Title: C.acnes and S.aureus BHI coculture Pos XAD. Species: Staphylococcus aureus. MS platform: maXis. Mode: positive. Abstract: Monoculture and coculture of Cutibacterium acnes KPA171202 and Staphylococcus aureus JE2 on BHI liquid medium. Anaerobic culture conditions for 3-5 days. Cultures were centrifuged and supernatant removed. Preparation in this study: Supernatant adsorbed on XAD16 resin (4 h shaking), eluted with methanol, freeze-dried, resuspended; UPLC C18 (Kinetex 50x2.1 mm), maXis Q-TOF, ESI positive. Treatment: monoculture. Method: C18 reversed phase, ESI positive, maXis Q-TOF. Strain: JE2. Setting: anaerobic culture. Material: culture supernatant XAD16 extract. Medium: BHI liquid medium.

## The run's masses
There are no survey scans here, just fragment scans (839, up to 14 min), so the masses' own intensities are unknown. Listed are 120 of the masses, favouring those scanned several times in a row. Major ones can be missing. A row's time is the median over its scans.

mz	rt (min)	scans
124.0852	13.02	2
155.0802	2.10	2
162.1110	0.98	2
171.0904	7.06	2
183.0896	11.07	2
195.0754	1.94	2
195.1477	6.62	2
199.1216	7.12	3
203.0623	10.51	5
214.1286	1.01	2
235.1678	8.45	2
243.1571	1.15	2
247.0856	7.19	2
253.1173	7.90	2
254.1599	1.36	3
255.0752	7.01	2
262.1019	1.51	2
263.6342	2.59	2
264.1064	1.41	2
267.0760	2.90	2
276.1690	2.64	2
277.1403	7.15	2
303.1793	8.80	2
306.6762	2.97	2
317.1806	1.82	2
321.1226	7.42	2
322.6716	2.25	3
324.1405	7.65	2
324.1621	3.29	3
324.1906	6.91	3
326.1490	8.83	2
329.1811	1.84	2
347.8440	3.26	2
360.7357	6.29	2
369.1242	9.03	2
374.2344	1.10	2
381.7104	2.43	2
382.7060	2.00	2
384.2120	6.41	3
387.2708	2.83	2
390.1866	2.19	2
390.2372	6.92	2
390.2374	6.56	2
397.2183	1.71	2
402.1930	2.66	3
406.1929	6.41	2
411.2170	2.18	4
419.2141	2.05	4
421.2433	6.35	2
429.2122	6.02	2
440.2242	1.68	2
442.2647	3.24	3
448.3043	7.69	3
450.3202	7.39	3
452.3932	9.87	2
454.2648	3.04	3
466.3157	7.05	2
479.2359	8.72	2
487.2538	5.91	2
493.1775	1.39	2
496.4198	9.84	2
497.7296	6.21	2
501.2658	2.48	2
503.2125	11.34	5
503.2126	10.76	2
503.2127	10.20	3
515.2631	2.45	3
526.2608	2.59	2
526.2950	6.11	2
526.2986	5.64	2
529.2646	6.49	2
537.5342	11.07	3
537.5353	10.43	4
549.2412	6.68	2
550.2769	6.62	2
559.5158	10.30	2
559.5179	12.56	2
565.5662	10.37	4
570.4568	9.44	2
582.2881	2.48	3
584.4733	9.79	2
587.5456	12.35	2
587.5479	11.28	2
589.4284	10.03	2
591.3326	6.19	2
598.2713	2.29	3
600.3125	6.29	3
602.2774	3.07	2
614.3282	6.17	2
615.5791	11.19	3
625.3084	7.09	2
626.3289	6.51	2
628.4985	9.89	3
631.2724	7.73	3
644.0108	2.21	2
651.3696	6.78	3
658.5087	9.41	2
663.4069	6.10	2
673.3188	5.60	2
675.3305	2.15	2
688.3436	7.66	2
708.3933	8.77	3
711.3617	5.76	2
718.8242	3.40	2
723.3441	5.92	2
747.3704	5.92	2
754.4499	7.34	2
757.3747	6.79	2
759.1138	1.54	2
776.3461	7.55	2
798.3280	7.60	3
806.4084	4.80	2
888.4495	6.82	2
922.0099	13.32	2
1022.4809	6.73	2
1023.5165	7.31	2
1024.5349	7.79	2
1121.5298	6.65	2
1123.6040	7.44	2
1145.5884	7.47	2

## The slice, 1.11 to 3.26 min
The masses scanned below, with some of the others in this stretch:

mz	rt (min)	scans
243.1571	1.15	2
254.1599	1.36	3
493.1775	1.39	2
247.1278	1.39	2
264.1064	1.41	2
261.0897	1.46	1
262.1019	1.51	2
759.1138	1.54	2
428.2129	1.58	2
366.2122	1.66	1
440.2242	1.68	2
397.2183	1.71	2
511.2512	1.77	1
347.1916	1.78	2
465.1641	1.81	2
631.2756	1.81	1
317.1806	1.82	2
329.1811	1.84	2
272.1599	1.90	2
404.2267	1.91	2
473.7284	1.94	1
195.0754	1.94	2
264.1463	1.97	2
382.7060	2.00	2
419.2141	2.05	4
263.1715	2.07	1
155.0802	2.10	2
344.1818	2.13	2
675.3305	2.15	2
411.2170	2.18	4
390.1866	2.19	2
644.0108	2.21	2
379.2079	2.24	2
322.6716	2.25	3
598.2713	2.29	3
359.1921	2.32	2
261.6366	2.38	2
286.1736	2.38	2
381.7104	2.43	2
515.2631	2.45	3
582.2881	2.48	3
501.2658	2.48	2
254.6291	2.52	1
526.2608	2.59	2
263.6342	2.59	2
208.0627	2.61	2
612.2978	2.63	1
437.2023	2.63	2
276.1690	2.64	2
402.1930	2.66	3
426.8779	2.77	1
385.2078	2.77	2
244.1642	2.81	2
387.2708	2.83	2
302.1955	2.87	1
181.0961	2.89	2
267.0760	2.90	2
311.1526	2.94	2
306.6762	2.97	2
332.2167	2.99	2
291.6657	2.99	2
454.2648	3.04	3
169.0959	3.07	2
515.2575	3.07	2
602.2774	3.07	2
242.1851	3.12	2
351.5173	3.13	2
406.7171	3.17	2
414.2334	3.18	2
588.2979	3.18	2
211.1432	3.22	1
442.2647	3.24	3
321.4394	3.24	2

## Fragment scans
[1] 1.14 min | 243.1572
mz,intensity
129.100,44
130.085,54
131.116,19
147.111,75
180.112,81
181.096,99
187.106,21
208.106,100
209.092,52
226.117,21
Ion formula probably C13H23O4+. This spectrum alone may not be enough to confirm it. Some main peaks are unassigned, so the spectrum may be mixed.

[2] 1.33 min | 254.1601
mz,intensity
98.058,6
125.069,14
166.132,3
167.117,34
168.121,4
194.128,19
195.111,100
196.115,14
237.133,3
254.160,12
[M+H]+ of C11H19N5O2; a weak lead is Verpacamide A, NC(N)=NCCCC1NC(=O)C2CCCN2C1=O or something close to it. Class: Carboxylic acids and derivatives.
Fragment ions:
- 254.160: C11H20N5O2+ precursor
- 195.111: C10H15N2O2+ loss of CH5N3
- 194.128: C10H16N3O+ loss of CH4N2O
- 167.117: C9H15N2O+ loss of C2H5N3O
- 125.069: C6H9N2O+

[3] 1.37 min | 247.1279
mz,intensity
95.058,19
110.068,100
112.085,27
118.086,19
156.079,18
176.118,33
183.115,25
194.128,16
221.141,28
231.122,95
Unassigned.

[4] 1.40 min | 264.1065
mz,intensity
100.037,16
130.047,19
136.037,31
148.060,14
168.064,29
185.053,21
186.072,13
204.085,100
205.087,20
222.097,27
C10H18NO7+; most likely C10H17NO7 as [M+H]+. No structure assigned. A better scan would help confirm this.
Fragment ions:
- 204.085: C8H14NO5+ loss of C2H4O2
- 168.064: C8H10NO3+
- 148.060: C5H10NO4+
- 136.037: C7H6NO2+

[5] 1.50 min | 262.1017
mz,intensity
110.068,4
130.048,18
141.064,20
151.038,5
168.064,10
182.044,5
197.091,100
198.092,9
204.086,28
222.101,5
C9H16N3O6+; most likely C9H15N3O6 as [M+H]+. No structure assigned.

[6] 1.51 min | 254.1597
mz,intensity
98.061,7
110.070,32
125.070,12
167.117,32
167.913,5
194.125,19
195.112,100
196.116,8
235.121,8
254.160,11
[M+H]+ of C11H19N5O2; a weak lead is Verpacamide A, NC(N)=NCCCC1NC(=O)C2CCCN2C1=O or something close to it. Class: Carboxylic acids and derivatives. A better scan would help confirm this.
Fragment ions:
- 254.160: C11H20N5O2+ precursor
- 195.112: C10H15N2O2+ loss of CH5N3
- 167.117: C9H15N2O+ loss of C2H5N3O
- 125.070: C6H9N2O+
- 110.070: C5H8N3+

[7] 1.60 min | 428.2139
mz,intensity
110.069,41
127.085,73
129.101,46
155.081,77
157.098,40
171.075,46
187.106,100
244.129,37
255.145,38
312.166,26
Unassigned.

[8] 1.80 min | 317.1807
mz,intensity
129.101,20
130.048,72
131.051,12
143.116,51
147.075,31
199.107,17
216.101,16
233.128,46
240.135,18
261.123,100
C13H25N4O5+; most likely C13H24N4O5 as [M+H]+. No structure assigned.
Fragment ions:
- 199.107: C9H15N2O3+
- 147.075: C5H11N2O3+
- 143.116: C7H15N2O+
- 130.048: C5H8NO3+
- 129.101: C6H13N2O+

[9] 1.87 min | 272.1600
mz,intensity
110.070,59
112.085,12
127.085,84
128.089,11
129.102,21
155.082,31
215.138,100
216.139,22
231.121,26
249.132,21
C12H22N3O4+; most likely C12H21N3O4 as [M+H]+. No structure assigned.
Fragment ions:
- 215.138: C10H19N2O3+ loss of C2H3NO
- 129.102: C6H13N2O+
- 127.085: C6H11N2O+
- 110.070: C5H8N3+
Candidates for C12H21N3O4 [M+H]+, with the chance of each:
- Gly-Pro-Val, CC(C)C(NC(=O)C1CCCN1C(=O)CN)C(=O)O: 29%
- none of these: 71%

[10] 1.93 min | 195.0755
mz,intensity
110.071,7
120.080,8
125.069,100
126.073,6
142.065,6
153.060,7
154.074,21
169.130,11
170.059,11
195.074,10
C9H11N2O3+; most likely C9H10N2O3 as [M+H]+. No structure assigned. A better scan would help confirm this.
Fragment ions:
- 195.074: C9H11N2O3+ precursor
- 125.069: C6H9N2O+ loss of C3H2O2
- 120.080: C8H10N+ loss of CHNO3

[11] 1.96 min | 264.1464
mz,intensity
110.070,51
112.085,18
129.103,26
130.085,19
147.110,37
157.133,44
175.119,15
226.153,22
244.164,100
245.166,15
By mass alone: 110.070 C5H8N3+. Commonly read as 110.070 (histidine immonium), though other structures fit.

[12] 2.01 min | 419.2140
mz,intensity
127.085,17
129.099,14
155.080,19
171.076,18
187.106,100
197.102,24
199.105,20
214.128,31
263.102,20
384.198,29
No annotation.

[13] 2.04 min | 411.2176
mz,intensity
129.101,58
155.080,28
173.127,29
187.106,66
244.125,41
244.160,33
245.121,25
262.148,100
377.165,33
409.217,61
By mass alone: 129.101 C6H13N2O+.

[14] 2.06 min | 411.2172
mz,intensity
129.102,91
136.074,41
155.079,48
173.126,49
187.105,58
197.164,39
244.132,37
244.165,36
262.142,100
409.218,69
By mass alone: 129.102 C6H13N2O+.

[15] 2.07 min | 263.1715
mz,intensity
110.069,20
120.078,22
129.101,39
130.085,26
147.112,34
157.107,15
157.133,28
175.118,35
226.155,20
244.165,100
By mass alone: 157.133 C8H17N2O+, 157.107 C6H13N4O+, 130.085 C6H12NO2+.

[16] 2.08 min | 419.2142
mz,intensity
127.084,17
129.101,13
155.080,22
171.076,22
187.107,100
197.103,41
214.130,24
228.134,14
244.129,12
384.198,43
Unknown.

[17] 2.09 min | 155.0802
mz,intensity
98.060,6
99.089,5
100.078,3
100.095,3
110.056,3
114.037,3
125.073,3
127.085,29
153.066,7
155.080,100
[M+H]+ of C7H10N2O2; a weak lead is Cyclo-prolylglycine, O=C1NCC(=O)N2CCCC12 or something close to it. A better scan would help confirm this.
Fragment ions:
- 155.080: C7H11N2O2+ precursor
- 127.085: C6H11N2O+ loss of CO
- 98.060: C5H8NO+ loss of C2H3NO

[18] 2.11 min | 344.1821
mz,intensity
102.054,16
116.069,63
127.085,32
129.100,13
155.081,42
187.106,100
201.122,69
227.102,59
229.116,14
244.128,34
Ion formula probably C15H26N3O6+.
Fragment ions:
- 229.116: C10H17N2O4+
- 227.102: C10H15N2O4+
- 201.122: C9H17N2O3+
- 187.106: C8H15N2O3+
- 155.081: C7H11N2O2+
- 127.085: C6H11N2O+
- 116.069: C5H10NO2+
- 102.054: C4H8NO2+

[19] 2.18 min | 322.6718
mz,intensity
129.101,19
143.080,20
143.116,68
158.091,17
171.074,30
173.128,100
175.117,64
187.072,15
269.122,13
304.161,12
Not annotated.

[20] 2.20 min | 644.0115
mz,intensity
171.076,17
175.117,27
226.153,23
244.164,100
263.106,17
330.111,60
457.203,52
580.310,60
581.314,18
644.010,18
Not annotated.

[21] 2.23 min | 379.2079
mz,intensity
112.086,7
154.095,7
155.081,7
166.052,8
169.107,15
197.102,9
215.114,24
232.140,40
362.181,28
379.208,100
[M+H]+ of C17H26N6O4; probably Arg-Gly-Phe, NC(N)=NCCCC(N)C(=O)NCC(=O)NC(Cc1ccccc1)C(=O)O or a near isomer.
Fragment ions:
- 379.208: C17H27N6O4+ precursor
- 362.181: C17H24N5O4+ loss of NH3
- 197.102: C8H13N4O2+
- 169.107: C7H13N4O+
- 166.052: C11H6N2+•
- 155.081: C7H11N2O2+
- 112.086: C5H10N3+

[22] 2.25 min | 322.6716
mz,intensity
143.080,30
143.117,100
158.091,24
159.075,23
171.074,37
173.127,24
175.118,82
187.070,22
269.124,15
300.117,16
No confident match or formula.

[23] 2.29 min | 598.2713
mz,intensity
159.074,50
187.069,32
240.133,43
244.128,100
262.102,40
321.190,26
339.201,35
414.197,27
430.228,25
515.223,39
No annotation.

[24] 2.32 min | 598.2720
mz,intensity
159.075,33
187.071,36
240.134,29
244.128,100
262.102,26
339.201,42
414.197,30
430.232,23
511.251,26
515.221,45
By mass alone: 159.075 C6H11N2O3+.

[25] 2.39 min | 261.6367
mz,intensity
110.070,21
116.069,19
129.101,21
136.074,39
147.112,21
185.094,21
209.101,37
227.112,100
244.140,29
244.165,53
No annotation.

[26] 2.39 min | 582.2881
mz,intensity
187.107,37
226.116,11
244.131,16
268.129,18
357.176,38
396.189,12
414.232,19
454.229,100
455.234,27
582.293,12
C25H40N7O9+; most likely C25H39N7O9 as [M+H]+. No structure assigned.
Fragment ions:
- 414.232: C18H32N5O6+
- 396.189: C22H26N3O4+
- 268.129: C13H14N7+
- 244.131: C15H18NO2+
- 226.116: C10H16N3O3+
- 187.107: C8H15N2O3+
Candidates for C25H39N7O9 [M+H]+, with the chance of each:
- CC(N)C(=O)NCC(=O)N1CCCC1C(=O)N1CC(O)CC1C(=O)NCC(=O)N1CCCC1C(=O)NC(C)C(=O)O (in silico): 16%
- none of these: 84%

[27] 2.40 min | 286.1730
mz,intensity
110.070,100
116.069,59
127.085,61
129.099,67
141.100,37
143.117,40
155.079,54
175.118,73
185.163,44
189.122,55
By mass alone: 116.069 C5H10NO2+.

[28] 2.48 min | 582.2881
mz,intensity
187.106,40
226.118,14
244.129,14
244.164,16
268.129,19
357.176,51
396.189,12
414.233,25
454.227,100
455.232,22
C25H40N7O9+; most likely C25H39N7O9 as [M+H]+. No structure assigned.
Fragment ions:
- 454.227: C20H32N5O7+
- 396.189: C22H26N3O4+
- 268.129: C13H14N7+
- 244.164: C11H22N3O3+
- 187.106: C8H15N2O3+
Candidates for C25H39N7O9 [M+H]+, with the chance of each:
- CC(N)C(=O)NCC(=O)N1CCCC1C(=O)N1CC(O)CC1C(=O)NCC(=O)N1CCCC1C(=O)NC(C)C(=O)O (in silico): 16%
- none of these: 84%

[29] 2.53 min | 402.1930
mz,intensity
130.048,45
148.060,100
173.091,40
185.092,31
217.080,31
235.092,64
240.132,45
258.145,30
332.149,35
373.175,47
By mass alone: 130.048 C5H8NO3+.

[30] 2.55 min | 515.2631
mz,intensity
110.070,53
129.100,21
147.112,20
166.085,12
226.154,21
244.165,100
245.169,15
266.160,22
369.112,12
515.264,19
By mass alone: 110.070 C5H8N3+. Commonly read as 110.070 (histidine immonium), though other structures fit.

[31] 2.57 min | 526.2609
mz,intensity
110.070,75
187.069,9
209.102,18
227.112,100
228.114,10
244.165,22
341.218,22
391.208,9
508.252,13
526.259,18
[M+H]+ of C22H35N7O8; a weak lead is CC(C)CC(NC(=O)CNC(=O)C(N)CCC(=O)O)C(=O)NC(Cc1cnc[nH]1)C(=O)NC(C)C(=O)O or something close to it. Class: Polypeptides.
Fragment ions:
- 526.259: C22H36N7O8+ precursor
- 227.112: C9H15N4O3+
- 209.102: C9H13N4O2+
- 110.070: C5H8N3+
Candidates for C22H35N7O8 [M+H]+, with the chance of each:
- CC(C)CC(NC(=O)CNC(=O)C(N)CCC(=O)O)C(=O)NC(Cc1cnc[nH]1)C(=O)NC(C)C(=O)O: 24%
- CCC(C)C(NC(=O)CNC(=O)C(N)CCC(=O)O)C(=O)NC(Cc1cnc[nH]1)C(=O)NC(C)C(=O)O (in silico): 3%
- none of these: 73%

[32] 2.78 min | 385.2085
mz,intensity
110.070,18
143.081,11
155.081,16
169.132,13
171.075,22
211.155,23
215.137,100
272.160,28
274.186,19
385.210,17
Ion formula probably C17H29N4O6+.
Fragment ions:
- 215.137: C10H19N2O3+
- 171.075: C7H11N2O3+
- 169.132: C9H17N2O+
- 155.081: C7H11N2O2+
- 143.081: C6H11N2O2+
- 110.070: C5H8N3+

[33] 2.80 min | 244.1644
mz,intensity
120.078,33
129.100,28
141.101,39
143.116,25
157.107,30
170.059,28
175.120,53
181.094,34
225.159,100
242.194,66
By mass alone: 141.101 C7H13N2O+.

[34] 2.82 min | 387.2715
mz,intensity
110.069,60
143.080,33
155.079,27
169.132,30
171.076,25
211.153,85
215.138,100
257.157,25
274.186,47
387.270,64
C17H35N6O4+; most likely C17H34N6O4 as [M+H]+. No structure assigned.
Fragment ions:
- 387.270: C17H35N6O4+ precursor
- 274.186: C11H24N5O3+
- 215.138: C10H19N2O3+
- 211.153: C10H19N4O+
- 171.076: C7H11N2O3+
- 169.132: C9H17N2O+
- 155.079: C5H9N5O+•
- 143.080: C6H11N2O2+

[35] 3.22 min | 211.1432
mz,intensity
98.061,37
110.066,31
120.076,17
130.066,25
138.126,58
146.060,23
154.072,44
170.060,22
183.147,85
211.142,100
[M+H]+ of C11H18N2O2; a weak lead is Cyclo(proline-leucine), CC(C)CC1NC(=O)C2CCCN2C1=O or something close to it.

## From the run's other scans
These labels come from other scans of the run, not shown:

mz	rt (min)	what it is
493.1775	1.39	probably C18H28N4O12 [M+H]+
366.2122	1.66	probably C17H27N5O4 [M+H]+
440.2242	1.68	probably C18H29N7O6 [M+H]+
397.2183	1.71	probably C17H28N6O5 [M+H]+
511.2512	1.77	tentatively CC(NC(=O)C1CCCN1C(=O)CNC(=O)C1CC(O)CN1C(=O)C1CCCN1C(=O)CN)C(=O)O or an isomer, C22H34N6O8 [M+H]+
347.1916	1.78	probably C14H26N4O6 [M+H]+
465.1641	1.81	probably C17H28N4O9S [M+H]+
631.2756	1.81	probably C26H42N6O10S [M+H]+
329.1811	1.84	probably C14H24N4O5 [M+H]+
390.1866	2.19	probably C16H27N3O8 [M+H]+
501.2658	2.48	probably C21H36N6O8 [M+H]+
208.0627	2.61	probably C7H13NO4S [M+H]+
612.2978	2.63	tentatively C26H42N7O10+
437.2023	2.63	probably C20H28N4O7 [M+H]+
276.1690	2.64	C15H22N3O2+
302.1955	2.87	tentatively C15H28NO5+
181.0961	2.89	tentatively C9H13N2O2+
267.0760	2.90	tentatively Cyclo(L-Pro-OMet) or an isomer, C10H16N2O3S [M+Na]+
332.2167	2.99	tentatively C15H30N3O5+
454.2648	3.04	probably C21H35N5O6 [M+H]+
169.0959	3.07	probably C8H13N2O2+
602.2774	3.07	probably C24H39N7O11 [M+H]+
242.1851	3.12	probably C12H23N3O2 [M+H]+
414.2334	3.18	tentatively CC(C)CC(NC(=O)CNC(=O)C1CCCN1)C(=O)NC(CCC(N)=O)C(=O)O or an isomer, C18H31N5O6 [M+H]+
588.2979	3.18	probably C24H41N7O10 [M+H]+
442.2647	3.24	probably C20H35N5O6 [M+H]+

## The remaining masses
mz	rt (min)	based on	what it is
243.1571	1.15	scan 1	tentatively C13H23O4+ (the spectrum may be mixed)
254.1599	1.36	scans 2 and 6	tentatively Verpacamide A or an isomer, C11H19N5O2 [M+H]+
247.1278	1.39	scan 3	unknown
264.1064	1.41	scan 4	probably C10H17NO7 [M+H]+
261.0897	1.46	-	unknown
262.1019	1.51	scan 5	probably C9H15N3O6 [M+H]+
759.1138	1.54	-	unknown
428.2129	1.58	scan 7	unknown
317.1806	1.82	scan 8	probably C13H24N4O5 [M+H]+
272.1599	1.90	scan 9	probably C12H21N3O4 [M+H]+
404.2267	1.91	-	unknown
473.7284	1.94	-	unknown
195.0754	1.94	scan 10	probably C9H10N2O3 [M+H]+
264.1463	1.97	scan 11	unknown
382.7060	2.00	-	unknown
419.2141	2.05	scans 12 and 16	unknown
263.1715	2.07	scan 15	unknown
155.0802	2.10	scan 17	tentatively Cyclo-prolylglycine or an isomer, C7H10N2O2 [M+H]+
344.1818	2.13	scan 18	tentatively C15H26N3O6+
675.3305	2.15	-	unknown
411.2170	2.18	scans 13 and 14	unknown
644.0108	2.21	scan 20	unknown
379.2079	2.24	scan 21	likely Arg-Gly-Phe or an isomer, C17H26N6O4 [M+H]+
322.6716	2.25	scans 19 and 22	unknown
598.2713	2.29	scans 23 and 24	unknown
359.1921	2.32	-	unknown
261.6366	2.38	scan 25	unknown
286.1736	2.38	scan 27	unknown
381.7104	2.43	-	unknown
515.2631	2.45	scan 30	unknown
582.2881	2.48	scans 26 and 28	probably C25H39N7O9 [M+H]+
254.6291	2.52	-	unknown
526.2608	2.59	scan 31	tentatively CC(C)CC(NC(=O)CNC(=O)C(N)CCC(=O)O)C(=O)NC(Cc1cnc[nH]1)C(=O)NC(C)C(=O)O or an isomer, C22H35N7O8 [M+H]+
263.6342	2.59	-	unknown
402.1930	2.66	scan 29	unknown
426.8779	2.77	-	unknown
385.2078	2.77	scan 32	tentatively C17H29N4O6+
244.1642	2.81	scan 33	unknown
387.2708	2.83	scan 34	probably C17H34N6O4 [M+H]+
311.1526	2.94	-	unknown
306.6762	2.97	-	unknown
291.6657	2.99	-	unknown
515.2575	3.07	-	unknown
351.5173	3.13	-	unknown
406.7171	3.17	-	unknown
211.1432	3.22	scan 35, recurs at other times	tentatively Cyclo(proline-leucine) or an isomer, C11H18N2O2 [M+H]+ (perhaps background, or a peak's tail)
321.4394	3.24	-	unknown